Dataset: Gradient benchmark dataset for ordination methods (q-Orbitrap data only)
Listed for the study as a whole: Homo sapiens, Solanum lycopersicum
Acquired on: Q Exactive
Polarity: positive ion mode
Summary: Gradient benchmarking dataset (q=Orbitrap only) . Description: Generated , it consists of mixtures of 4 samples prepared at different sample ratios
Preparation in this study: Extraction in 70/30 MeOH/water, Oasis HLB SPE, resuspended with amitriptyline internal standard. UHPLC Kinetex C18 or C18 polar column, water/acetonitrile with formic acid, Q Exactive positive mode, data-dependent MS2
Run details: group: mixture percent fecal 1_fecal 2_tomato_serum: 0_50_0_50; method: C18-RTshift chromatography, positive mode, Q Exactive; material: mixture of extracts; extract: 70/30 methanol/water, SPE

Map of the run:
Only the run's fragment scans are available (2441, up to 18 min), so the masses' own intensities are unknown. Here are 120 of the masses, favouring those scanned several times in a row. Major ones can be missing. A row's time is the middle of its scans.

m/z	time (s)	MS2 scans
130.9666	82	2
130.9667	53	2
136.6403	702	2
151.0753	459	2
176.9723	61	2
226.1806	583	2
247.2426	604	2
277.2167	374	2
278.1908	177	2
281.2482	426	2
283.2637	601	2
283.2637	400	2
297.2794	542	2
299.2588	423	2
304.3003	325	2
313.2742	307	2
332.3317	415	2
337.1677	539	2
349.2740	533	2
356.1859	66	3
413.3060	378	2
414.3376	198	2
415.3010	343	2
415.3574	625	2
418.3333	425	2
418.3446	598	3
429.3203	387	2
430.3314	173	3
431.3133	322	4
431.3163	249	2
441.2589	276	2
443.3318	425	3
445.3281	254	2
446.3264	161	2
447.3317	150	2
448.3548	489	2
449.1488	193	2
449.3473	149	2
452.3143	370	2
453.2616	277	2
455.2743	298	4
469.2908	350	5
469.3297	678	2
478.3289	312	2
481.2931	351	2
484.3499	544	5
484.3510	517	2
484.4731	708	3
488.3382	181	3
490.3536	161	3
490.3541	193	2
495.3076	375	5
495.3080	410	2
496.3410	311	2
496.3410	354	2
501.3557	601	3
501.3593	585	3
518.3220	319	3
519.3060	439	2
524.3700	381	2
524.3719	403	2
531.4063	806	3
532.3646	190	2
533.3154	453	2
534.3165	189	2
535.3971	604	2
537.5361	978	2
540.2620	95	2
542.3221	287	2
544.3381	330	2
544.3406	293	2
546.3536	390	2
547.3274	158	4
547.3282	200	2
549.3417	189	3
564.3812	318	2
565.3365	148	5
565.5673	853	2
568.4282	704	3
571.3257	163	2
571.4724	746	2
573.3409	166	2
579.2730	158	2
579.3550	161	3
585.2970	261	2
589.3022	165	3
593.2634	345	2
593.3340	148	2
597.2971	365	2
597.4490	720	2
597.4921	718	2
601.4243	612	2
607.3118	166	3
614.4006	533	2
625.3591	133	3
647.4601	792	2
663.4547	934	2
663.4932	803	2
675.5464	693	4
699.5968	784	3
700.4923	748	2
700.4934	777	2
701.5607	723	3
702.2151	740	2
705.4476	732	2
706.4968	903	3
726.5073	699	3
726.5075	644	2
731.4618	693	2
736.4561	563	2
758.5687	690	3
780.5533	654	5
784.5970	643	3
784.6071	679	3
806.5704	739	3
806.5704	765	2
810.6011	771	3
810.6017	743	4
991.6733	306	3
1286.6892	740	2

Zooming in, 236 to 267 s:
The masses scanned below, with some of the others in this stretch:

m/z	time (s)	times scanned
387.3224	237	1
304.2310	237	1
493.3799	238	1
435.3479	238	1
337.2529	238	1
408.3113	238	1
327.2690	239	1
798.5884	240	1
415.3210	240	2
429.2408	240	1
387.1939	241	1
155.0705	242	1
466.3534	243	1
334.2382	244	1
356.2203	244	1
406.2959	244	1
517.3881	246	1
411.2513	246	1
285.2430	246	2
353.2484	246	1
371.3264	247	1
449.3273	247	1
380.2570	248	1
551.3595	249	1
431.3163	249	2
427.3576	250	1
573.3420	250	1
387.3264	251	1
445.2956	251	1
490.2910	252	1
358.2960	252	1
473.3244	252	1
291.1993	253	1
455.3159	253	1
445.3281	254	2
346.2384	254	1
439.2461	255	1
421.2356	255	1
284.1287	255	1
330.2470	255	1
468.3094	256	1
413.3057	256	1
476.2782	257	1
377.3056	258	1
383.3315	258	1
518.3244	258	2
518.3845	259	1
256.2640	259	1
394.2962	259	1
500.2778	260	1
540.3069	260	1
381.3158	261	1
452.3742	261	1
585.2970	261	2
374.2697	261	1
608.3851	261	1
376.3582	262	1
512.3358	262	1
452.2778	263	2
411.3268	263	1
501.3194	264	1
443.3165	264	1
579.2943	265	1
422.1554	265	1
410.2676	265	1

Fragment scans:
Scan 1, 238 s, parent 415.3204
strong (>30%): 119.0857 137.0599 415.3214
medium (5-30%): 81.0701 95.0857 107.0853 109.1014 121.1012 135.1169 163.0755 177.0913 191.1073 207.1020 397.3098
The ion is C27H43O3+. Estimated probability 0.99. Likely class: Prenol lipids.
Peak assignments:
  81.0701 C6H9+
  95.0857 C7H11+
  107.0853 C8H11+
  109.1014 C8H13+
  119.0857 C9H11+
  135.1169 C10H15+
  137.0599 C8H9O2+
  163.0755 C10H11O2+
  177.0913 C11H13O2+
  191.1073 C12H15O2+
  207.1020 C12H15O3+
  397.3098 C27H41O2+ loss of H2O
  415.3214 C27H43O3+ precursor

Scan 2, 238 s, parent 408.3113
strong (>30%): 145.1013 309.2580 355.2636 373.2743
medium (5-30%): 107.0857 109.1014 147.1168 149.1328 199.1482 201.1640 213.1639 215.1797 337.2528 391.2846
[M+NH4]+ of 12-Ketolithocholic acid (C24H38O4); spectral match. CC(CCC(=O)O)C1CCC2C3CCC4CC(O)CCC4(C)C3CC(=O)C12C. Compound class: Lipids and lipid-like molecules > Steroids and steroid derivatives.
Peak assignments:
  107.0857 C8H11+
  109.1014 C8H13+
  145.1013 C11H13+
  147.1168 C11H15+
  149.1328 C11H17+
  199.1482 C15H19+
  201.1640 C15H21+
  213.1639 C16H21+
  215.1797 C16H23+
  309.2580 C23H33+
  337.2528 C24H33O+
  355.2636 C24H35O2+ loss of 2 H2O + NH3
  373.2743 C24H37O3+ loss of H2O + NH3
  391.2846 C24H39O4+ loss of NH3

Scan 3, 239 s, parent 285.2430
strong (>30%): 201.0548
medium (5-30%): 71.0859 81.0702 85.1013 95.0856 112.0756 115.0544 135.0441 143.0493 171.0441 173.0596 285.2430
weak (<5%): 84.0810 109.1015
By mass alone: 95.0856 C7H11+, 85.1013 C6H13+, 81.0702 C6H9+, 71.0859 C5H11+.

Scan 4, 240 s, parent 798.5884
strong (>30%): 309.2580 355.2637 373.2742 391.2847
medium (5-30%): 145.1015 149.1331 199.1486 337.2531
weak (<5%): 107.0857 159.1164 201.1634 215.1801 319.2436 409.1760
Elutes with scan 2, and the two masses fit one molecule, C24H38O4, as [M+NH4]+ there and [2M+NH4]+ here. Tentatively 12-Ketolithocholic acid, CC(CCC(=O)O)C1CCC2C3CCC4CC(O)CCC4(C)C3CC(=O)C12C (C24H38O4, [2M+NH4]+). Estimated probability 0.59. Likely class: Steroids and steroid derivatives. Another ion of the same compound would help confirm this.
Peak assignments:
  107.0857 C8H11+
  145.1015 C11H13+
  149.1331 C11H17+
  159.1164 C12H15+
  199.1486 C15H19+
  201.1634 C15H21+
  215.1801 C16H23+
  309.2580 C23H33+
  337.2531 C24H33O+
  355.2637 C24H35O2+
  373.2742 C24H37O3+
  391.2847 C24H39O4+

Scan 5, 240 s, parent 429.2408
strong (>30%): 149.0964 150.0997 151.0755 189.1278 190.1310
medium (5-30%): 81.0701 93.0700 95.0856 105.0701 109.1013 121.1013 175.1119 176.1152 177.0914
Appears at about the same time as scan 2, and together they fit one molecule, C24H38O4, as [M+NH4]+ there and [M+K]+ here. Tentatively 12-Ketolithocholic acid, CC(CCC(=O)O)C1CCC2C3CCC4CC(O)CCC4(C)C3CC(=O)C12C (C24H38O4, [M+K]+). Another ion of the same compound would help confirm this. Estimated probability 0.52.
Peak assignments:
  81.0701 C6H9+
  93.0700 C7H9+
  95.0856 C7H11+
  105.0701 C8H9+
  109.1013 C8H13+
  149.0964 C10H13O+
  151.0755 C9H11O2+
  175.1119 C12H15O+
  177.0914 C11H13O2+
  189.1278 C13H17O+

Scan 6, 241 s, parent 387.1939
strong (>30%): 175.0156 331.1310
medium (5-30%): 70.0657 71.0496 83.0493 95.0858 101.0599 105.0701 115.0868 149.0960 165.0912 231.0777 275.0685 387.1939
Candidate ion formulas, none certain: C24H28NaO3+ 0.10. Neutral losses: C4H8 to 331.1310. By mass alone: 149.0960 C10H13O+, 115.0868 C5H11N2O+, 105.0701 C8H9+, 101.0599 C5H9O2+, 95.0858 C7H11+, 83.0493 C5H7O+, 71.0496 C4H7O+, 70.0657 C4H8N+.

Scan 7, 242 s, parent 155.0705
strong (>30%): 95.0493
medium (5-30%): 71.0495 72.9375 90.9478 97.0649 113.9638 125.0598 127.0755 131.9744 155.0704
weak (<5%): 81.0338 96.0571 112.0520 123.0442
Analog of 3,4-Dimethoxy-5-hydroxybenzaldehyde (COc1cc(C=O)cc(O)c1OC); mass difference -27.9949, -CO. So [M+H]+ of C8H10O3. The scaffold is a hypothesis.
Peak assignments:
  95.0493 C6H7O+ loss of C2H4O2
  123.0442 C7H7O2+ loss of CH4O
  127.0755 C7H11O2+ loss of CO
  155.0704 C8H11O3+ precursor

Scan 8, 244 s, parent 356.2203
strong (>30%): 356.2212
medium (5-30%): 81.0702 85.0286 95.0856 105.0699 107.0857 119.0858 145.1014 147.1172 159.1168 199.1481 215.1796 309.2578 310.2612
Ion C20H31NNaO3+, likely [M+Na]+ of C20H31NO3; structure open. Estimated probability 0.89. Likely class: Piperidines. Another ion of the same compound would help confirm this.
Peak assignments:
  81.0702 C6H9+
  85.0286 C4H5O2+
  95.0856 C7H11+
  105.0699 C8H9+
  107.0857 C8H11+
  119.0858 C9H11+
  145.1014 C11H13+
  147.1172 C11H15+
  159.1168 C12H15+
  199.1481 C15H19+
  215.1796 C16H23+
  356.2212 C20H31NNaO3+ precursor

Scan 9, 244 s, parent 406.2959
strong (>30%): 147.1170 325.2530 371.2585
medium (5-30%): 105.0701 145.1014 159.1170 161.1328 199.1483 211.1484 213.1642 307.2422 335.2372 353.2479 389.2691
Tentatively 3,12-Diketocholanic acid, CC(CCC(=O)O)C1CCC2C3CCC4CC(=O)CCC4(C)C3CC(=O)C12C or a related isomer (C24H36O4, [M+NH4]+). Estimated probability 0.52. Likely class: Steroids and steroid derivatives.
Peak assignments:
  105.0701 C8H9+
  145.1014 C11H13+
  147.1170 C11H15+
  159.1170 C12H15+
  161.1328 C12H17+
  199.1483 C15H19+
  211.1484 C16H19+
  213.1642 C16H21+
  307.2422 C23H31+
  325.2530 C23H33O+
  335.2372 C24H31O+
  353.2479 C24H33O2+ loss of 2 H2O + NH3
  371.2585 C24H35O3+ loss of H2O + NH3
  389.2691 C24H37O4+ loss of NH3
Candidates for C24H36O4 [M+NH4]+, with the chance of each:
  3,12-Diketocholanic acid, CC(CCC(=O)O)C1CCC2C3CCC4CC(=O)CCC4(C)C3CC(=O)C12C (0.27)
  3,7-Diketocholanic acid, CC(CCC(=O)O)C1CCC2C3C(=O)CC4CC(=O)CCC4(C)C3CCC12C (0.07)
  other (0.66)

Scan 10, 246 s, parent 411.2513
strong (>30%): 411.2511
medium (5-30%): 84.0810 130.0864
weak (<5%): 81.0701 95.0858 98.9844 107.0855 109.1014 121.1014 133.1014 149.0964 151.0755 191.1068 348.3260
Elutes with scan 9, and the two masses fit one molecule, C24H36O4, as [M+NH4]+ there and [M+Na]+ here. Going by this scan only: By mass alone: 130.0864 C6H12NO2+, 107.0855 C8H11+, 95.0858 C7H11+, 84.0810 C5H10N+, 81.0701 C6H9+.

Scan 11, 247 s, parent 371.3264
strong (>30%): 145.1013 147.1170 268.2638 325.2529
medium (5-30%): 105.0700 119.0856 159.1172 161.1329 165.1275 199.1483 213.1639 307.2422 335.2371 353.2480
Ion formula probably C21H43N2O3+. Estimated probability 0.75.
Peak assignments:
  105.0700 C8H9+
  119.0856 C9H11+
  145.1013 C11H13+
  147.1170 C11H15+
  159.1172 C12H15+
  161.1329 C12H17+
  165.1275 C11H17O+
  199.1483 C15H19+
  268.2638 C17H34NO+

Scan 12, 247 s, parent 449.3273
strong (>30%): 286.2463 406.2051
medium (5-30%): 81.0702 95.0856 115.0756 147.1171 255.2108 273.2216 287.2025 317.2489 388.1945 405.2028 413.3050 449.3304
Ion formula probably C27H45O5+. Estimated probability 0.56.
Peak assignments:
  81.0702 C6H9+
  95.0856 C7H11+
  115.0756 C6H11O2+
  147.1171 C11H15+
  255.2108 C19H27+
  273.2216 C19H29O+
  317.2489 C21H33O2+
  413.3050 C27H41O3+ loss of 2 H2O
  449.3304 C27H45O5+ precursor

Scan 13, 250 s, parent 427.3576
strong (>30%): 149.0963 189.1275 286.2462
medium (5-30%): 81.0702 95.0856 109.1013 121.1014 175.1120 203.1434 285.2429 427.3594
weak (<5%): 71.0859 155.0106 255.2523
Ion formula probably C29H47O2+. Estimated probability 0.74.
Peak assignments:
  81.0702 C6H9+
  95.0856 C7H11+
  109.1013 C8H13+
  149.0963 C10H13O+
  175.1120 C12H15O+
  189.1275 C13H17O+
  203.1434 C14H19O+
  427.3594 C29H47O2+ precursor
Candidates for C29H46O2 [M+H]+, with the chance of each:
  Cholesta-3,5-dien-3-ol acetate, CC(=O)OC1=CC2=CCC3C(CCC4(C)C(C(C)CCCC(C)C)CCC34)C2(C)CC1 (0.10)
  CC(C)=CCCC(C)=CCCC(C)CCCC1(C)CCc2c(C)c(O)c(C)c(C)c2O1 (0.08)
  other (0.82)

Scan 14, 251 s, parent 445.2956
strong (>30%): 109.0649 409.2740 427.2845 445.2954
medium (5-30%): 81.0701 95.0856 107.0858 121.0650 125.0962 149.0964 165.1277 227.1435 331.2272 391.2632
Ion C27H41O5+, likely [M+H]+ of C27H40O5; structure open. Estimated probability 0.90.
Peak assignments:
  81.0701 C6H9+
  95.0856 C7H11+
  107.0858 C8H11+
  109.0649 C7H9O+
  121.0650 C8H9O+
  125.0962 C8H13O+
  149.0964 C10H13O+
  165.1277 C11H17O+
  227.1435 C16H19O+
  331.2272 C21H31O3+
  391.2632 C27H35O2+ loss of 3 H2O
  409.2740 C27H37O3+ loss of 2 H2O
  427.2845 C27H39O4+ loss of H2O
  445.2954 C27H41O5+ precursor
Candidates for C27H40O5 [M+H]+, with the chance of each:
  CC1CCC2(OC1)OC1CC3C4CCC5=CC(O)C(O)CC5(C)C4CC(=O)C3(C)C1C2C (0.19)
  CC1CCC2(OC1)OC1CC3C4CCC5CC(O)(O)CCC5(C)C4=CC(=O)C3(C)C1C2C (0.05)
  other (0.76)

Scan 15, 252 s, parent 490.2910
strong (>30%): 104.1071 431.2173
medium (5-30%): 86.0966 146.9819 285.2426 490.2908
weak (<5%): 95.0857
C22H46NO7P, seen as [M+Na]+: LPC 14:0. Belongs to lysophosphatidylcholine.
Peak assignments:
  86.0966 C5H12N+
  104.1071 C5H14NO+
  146.9819 C2H5NaO4P+
  285.2426 C17H33O3+
  431.2173 C19H37NaO7P+ loss of C3H9N
  490.2908 C22H46NNaO7P+ precursor

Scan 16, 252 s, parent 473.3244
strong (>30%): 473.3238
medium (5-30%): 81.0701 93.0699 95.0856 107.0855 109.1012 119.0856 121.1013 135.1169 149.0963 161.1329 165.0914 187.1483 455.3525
Candidate ion formulas, none certain: C27H46NaO5+ 0.10. By mass alone: 165.0914 C10H13O2+, 161.1329 C12H17+, 149.0963 C10H13O+, 135.1169 C10H15+, 119.0856 C9H11+, 109.1012 C8H13+, 107.0855 C8H11+, 95.0856 C7H11+, 93.0699 C7H9+, 81.0701 C6H9+.

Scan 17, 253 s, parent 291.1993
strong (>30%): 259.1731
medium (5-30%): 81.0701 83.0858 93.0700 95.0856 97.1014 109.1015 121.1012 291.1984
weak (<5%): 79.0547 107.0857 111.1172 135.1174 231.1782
Candidate ion formulas, none certain: C15H31O3S+ 0.69. If right, neutral C15H30O3S, [M+H]+. Under C15H31O3S+: fragments: 259.1731 C14H27O2S+, 231.1782 C13H27OS+, 135.1174 C10H15+, 111.1172 C8H15+, 109.1015 C8H13+, 107.0857 C8H11+, 97.1014 C7H13+, 95.0856 C7H11+, 93.0700 C7H9+, 83.0858 C6H11+, 81.0701 C6H9+. Neutral losses: CH4O to 259.1731.

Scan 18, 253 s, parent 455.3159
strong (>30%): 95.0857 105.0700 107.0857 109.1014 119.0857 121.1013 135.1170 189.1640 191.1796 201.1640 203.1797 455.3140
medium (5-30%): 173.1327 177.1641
The ion is C29H43O4+. A better scan would help confirm this. Estimated probability 0.96.
Peak assignments:
  95.0857 C7H11+
  105.0700 C8H9+
  107.0857 C8H11+
  109.1014 C8H13+
  119.0857 C9H11+
  135.1170 C10H15+
  173.1327 C13H17+
  177.1641 C13H21+
  189.1640 C14H21+
  191.1796 C14H23+
  201.1640 C15H21+
  203.1797 C15H23+
  455.3140 C29H43O4+ precursor

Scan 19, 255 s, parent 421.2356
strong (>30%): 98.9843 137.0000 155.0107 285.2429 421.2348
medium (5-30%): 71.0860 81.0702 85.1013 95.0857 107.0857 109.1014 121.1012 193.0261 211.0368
Likely the lipid LPG 14:0 (C20H41O9P, [M+H-2H2O]+). Estimated probability 0.73.
Peak assignments:
  71.0860 C5H11+
  81.0702 C6H9+
  85.1013 C6H13+
  95.0857 C7H11+
  98.9843 H4O4P+
  107.0857 C8H11+
  109.1014 C8H13+
  137.0000 C3H6O4P+
  155.0107 C3H8O5P+
  193.0261 C6H10O5P+
  211.0368 C6H12O6P+
  285.2429 C17H33O3+
  421.2348 C20H38O7P+ precursor

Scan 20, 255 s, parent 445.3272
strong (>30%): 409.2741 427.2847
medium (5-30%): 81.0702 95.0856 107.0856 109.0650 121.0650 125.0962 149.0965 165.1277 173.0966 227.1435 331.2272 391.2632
By mass alone: 165.1277 C11H17O+, 149.0965 C10H13O+, 125.0962 C8H13O+, 121.0650 C8H9O+, 109.0650 C7H9O+, 107.0856 C8H11+, 95.0856 C7H11+, 81.0702 C6H9+.

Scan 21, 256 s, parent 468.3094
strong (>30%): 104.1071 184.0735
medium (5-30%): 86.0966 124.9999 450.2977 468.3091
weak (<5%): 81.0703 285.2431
Comes out with scan 15, and together they fit one molecule, C22H46NO7P, as [M+Na]+ there and [M+H]+ here. LPC 14:0, C22H46NO7P, [M+H]+; lysophosphatidylcholine by its class-specific fragments.
Peak assignments:
  86.0966 C5H12N+
  104.1071 C5H14NO+
  124.9999 C2H6O4P+
  184.0735 C5H15NO4P+
  450.2977 C22H45NO6P+ loss of H2O
  468.3091 C22H47NO7P+ precursor

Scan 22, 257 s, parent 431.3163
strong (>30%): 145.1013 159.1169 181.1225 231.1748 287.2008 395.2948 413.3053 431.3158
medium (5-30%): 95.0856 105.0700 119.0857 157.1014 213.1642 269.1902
The ion is C27H43O4+. Estimated probability 1.00.
Peak assignments:
  95.0856 C7H11+
  105.0700 C8H9+
  119.0857 C9H11+
  145.1013 C11H13+
  157.1014 C12H13+
  159.1169 C12H15+
  181.1225 C11H17O2+
  213.1642 C16H21+
  231.1748 C16H23O+
  269.1902 C19H25O+
  287.2008 C19H27O2+
  395.2948 C27H39O2+ loss of 2 H2O
  413.3053 C27H41O3+ loss of H2O
  431.3158 C27H43O4+ precursor
Candidates for C27H42O4 [M+H]+, with the chance of each:
  Pennogenin, CC1CCC2(OC1)OC1CC3C4CCC5=CC(O)CCC5(C)C4CCC3(C)C1(O)C2C (0.06)
  CC1=C(CCC(C)CO)OC2CC3C4CCC5CC(O)CCC5(C)C4C(=O)CC3(C)C12 (0.05)
  CC1=C(CCC(C)CO)OC2CC3C4CCC5CC(O)CCC5(C)C4CC(=O)C3(C)C12 (0.04)
  other (0.85)

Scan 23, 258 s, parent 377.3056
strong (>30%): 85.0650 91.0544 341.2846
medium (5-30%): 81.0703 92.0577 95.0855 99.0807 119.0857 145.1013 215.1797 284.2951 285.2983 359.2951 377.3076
The ion is C24H41O3+. Estimated probability 0.98.
Peak assignments:
  81.0703 C6H9+
  85.0650 C5H9O+
  91.0544 C7H7+
  95.0855 C7H11+
  99.0807 C6H11O+
  119.0857 C9H11+
  145.1013 C11H13+
  215.1797 C16H23+
  341.2846 C24H37O+ loss of 2 H2O
  359.2951 C24H39O2+ loss of H2O
  377.3076 C24H41O3+ precursor
Candidates for C24H40O3 [M+H]+, with the chance of each:
  CC(CCCO)C1CCC2=C3CCC4CC(O)CCC4(C)C3CC(O)C21C (0.21)
  CC(CCC=O)C1CCC2C3C(O)CC4CC(O)CCC4(C)C3CCC12C (0.08)
  other (0.71)

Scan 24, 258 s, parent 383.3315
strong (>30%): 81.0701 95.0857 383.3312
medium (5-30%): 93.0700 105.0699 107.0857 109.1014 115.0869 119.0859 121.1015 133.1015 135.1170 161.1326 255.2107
By mass alone: 161.1326 C12H17+, 135.1170 C10H15+, 133.1015 C10H13+, 119.0859 C9H11+, 115.0869 C5H11N2O+, 109.1014 C8H13+, 107.0857 C8H11+, 105.0699 C8H9+, 95.0857 C7H11+, 93.0700 C7H9+, 81.0701 C6H9+.

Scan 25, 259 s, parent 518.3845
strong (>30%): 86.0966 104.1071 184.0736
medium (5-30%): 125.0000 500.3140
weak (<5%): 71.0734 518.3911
By mass alone: 104.1071 C5H14NO+, 86.0966 C5H12N+.

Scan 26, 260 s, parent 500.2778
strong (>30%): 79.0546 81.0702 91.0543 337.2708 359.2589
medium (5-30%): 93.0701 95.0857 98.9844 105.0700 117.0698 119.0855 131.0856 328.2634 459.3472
lysophosphatidylethanolamine; LPE 20:5; C25H42NO7P; [M+H]+.
Peak assignments:
  79.0546 C6H7+
  81.0702 C6H9+
  91.0543 C7H7+
  93.0701 C7H9+
  95.0857 C7H11+
  98.9844 H4O4P+
  105.0700 C8H9+
  117.0698 C9H9+
  119.0855 C9H11+
  131.0856 C10H11+
  328.2634 C22H34NO+
  359.2589 C23H35O3+

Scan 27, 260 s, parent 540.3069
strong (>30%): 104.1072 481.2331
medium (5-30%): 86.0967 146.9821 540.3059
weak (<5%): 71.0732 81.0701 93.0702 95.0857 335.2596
Ion C26H48NNaO7P+, likely [M+Na]+ of C26H48NO7P; structure open. Estimated probability 0.98. Likely class: Glycerophospholipids.
Peak assignments:
  86.0967 C5H12N+
  104.1072 C5H14NO+
  146.9821 C2H5NaO4P+
  481.2331 C23H39NaO7P+ loss of C3H9N
  540.3059 C26H48NNaO7P+ precursor

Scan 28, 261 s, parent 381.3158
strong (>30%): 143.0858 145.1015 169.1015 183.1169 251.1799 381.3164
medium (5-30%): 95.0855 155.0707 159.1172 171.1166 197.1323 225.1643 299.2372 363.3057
The ion is C27H41O+. Estimated probability 0.99.
Peak assignments:
  95.0855 C7H11+
  143.0858 C11H11+
  145.1015 C11H13+
  159.1172 C12H15+
  169.1015 C13H13+
  171.1166 C13H15+
  183.1169 C14H15+
  197.1323 C15H17+
  225.1643 C17H21+
  251.1799 C19H23+
  299.2372 C21H31O+ loss of C6H10
  363.3057 C27H39+ loss of H2O
  381.3164 C27H41O+ precursor

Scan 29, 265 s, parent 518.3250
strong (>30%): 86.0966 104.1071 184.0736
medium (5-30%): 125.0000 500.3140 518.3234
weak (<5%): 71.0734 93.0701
Comes out with scan 27, and together they fit one molecule, C26H48NO7P, as [M+Na]+ there and [M+H]+ here. [M+H]+ of LPC 18:3, C26H48NO7P (rule-based lipid annotation).
Peak assignments:
  86.0966 C5H12N+
  104.1071 C5H14NO+
  125.0000 C2H6O4P+
  184.0736 C5H15NO4P+
  500.3140 C26H47NO6P+ loss of H2O
  518.3234 C26H49NO7P+ precursor

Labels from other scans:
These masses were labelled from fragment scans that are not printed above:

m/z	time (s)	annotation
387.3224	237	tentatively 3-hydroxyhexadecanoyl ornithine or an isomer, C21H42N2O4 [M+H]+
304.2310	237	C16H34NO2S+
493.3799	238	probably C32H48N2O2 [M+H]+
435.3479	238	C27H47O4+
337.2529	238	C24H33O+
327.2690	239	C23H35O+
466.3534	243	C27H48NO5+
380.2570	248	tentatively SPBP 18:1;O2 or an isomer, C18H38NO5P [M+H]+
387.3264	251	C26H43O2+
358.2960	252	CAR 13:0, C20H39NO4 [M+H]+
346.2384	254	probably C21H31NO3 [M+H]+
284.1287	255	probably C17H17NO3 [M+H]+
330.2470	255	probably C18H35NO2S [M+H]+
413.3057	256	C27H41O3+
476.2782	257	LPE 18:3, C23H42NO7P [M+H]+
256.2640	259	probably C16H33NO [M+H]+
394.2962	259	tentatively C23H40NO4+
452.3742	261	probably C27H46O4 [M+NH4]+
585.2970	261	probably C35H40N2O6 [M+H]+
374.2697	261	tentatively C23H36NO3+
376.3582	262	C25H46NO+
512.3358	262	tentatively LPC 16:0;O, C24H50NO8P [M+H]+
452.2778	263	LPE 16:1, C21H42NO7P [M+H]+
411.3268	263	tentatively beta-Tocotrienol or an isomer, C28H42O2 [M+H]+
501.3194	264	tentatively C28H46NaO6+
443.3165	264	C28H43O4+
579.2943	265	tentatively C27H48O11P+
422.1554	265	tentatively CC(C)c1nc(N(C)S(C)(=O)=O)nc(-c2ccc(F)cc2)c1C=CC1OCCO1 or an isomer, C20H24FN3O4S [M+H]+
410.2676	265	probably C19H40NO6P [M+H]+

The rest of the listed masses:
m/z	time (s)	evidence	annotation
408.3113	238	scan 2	putatively 12-Ketolithocholic acid, C24H38O4 [M+NH4]+
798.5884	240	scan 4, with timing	probably [2M+NH4]+ of the molecule that gives 408.3113 (putatively 12-Ketolithocholic acid)
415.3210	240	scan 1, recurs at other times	C27H43O3+ (perhaps background, or a peak's tail)
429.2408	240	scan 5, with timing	probably [M+K]+ of the molecule that gives 408.3113 (putatively 12-Ketolithocholic acid)
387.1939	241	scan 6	unassigned
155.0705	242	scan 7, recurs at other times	probably C8H10O3 [M+H]+ (perhaps background, or a peak's tail)
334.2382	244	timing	probably [M+H]+ of the molecule that gives 356.2203 (C20H31NO3)
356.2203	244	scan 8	probably C20H31NO3 [M+Na]+
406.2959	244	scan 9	tentatively 3,12-Diketocholanic acid or an isomer, C24H36O4 [M+NH4]+
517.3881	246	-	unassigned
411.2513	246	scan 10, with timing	probably [M+Na]+ of the molecule that gives 406.2959 (tentatively 3,12-Diketocholanic acid or an isomer)
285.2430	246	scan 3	unassigned
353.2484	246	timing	probably [M+H-2H2O]+ of the molecule that gives 406.2959 (tentatively 3,12-Diketocholanic acid or an isomer)
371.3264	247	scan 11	tentatively C21H43N2O3+
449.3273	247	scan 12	tentatively C27H45O5+
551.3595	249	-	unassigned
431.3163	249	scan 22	C27H43O4+
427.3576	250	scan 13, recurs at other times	tentatively C29H47O2+ (perhaps background, or a peak's tail)
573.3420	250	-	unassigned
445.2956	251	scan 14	probably C27H40O5 [M+H]+
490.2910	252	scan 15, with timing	probably [M+Na]+ of the molecule that gives 468.3094 (LPC 14:0)
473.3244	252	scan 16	unassigned
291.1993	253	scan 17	unassigned
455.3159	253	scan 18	probably C29H43O4+
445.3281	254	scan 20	unassigned
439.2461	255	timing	probably [M+H-H2O]+ of the molecule that gives 421.2356 (likely LPG 14:0)
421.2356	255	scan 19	likely LPG 14:0, C20H41O9P [M+H-2H2O]+
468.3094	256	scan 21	LPC 14:0, C22H46NO7P [M+H]+
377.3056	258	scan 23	C24H41O3+
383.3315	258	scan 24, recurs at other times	unassigned (perhaps background, or a peak's tail)
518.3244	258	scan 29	LPC 18:3, C26H48NO7P [M+H]+
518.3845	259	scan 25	unassigned
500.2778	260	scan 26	LPE 20:5, C25H42NO7P [M+H]+
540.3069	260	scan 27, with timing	probably [M+Na]+ of the molecule that gives 518.3244 (LPC 18:3)
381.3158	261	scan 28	C27H41O+
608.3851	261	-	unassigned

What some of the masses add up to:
- At 238 s, 3 masses probably come from one molecule, putatively 12-Ketolithocholic acid (C24H38O4): 408.3113 [M+NH4]+, 429.2408 [M+K]+ and 798.5884 [2M+NH4]+.
- At 244 s, 2 masses probably come from one molecule, C20H31NO3: 356.2203 [M+Na]+ and 334.2382 [M+H]+.
- At 244 s, 3 masses probably come from one molecule, tentatively 3,12-Diketocholanic acid or an isomer (C24H36O4): 406.2959 [M+NH4]+, 411.2513 [M+Na]+ and 353.2484 [M+H-2H2O]+.
- At 255 s, 2 masses probably come from one molecule, likely LPG 14:0 (C20H41O9P): 421.2356 [M+H-2H2O]+ and 439.2461 [M+H-H2O]+.
- At 256 s, 2 masses probably come from one molecule, LPC 14:0 (C22H46NO7P): 468.3094 [M+H]+ and 490.2910 [M+Na]+.
- At 258 s, 2 masses probably come from one molecule, LPC 18:3 (C26H48NO7P): 518.3244 [M+H]+ and 540.3069 [M+Na]+.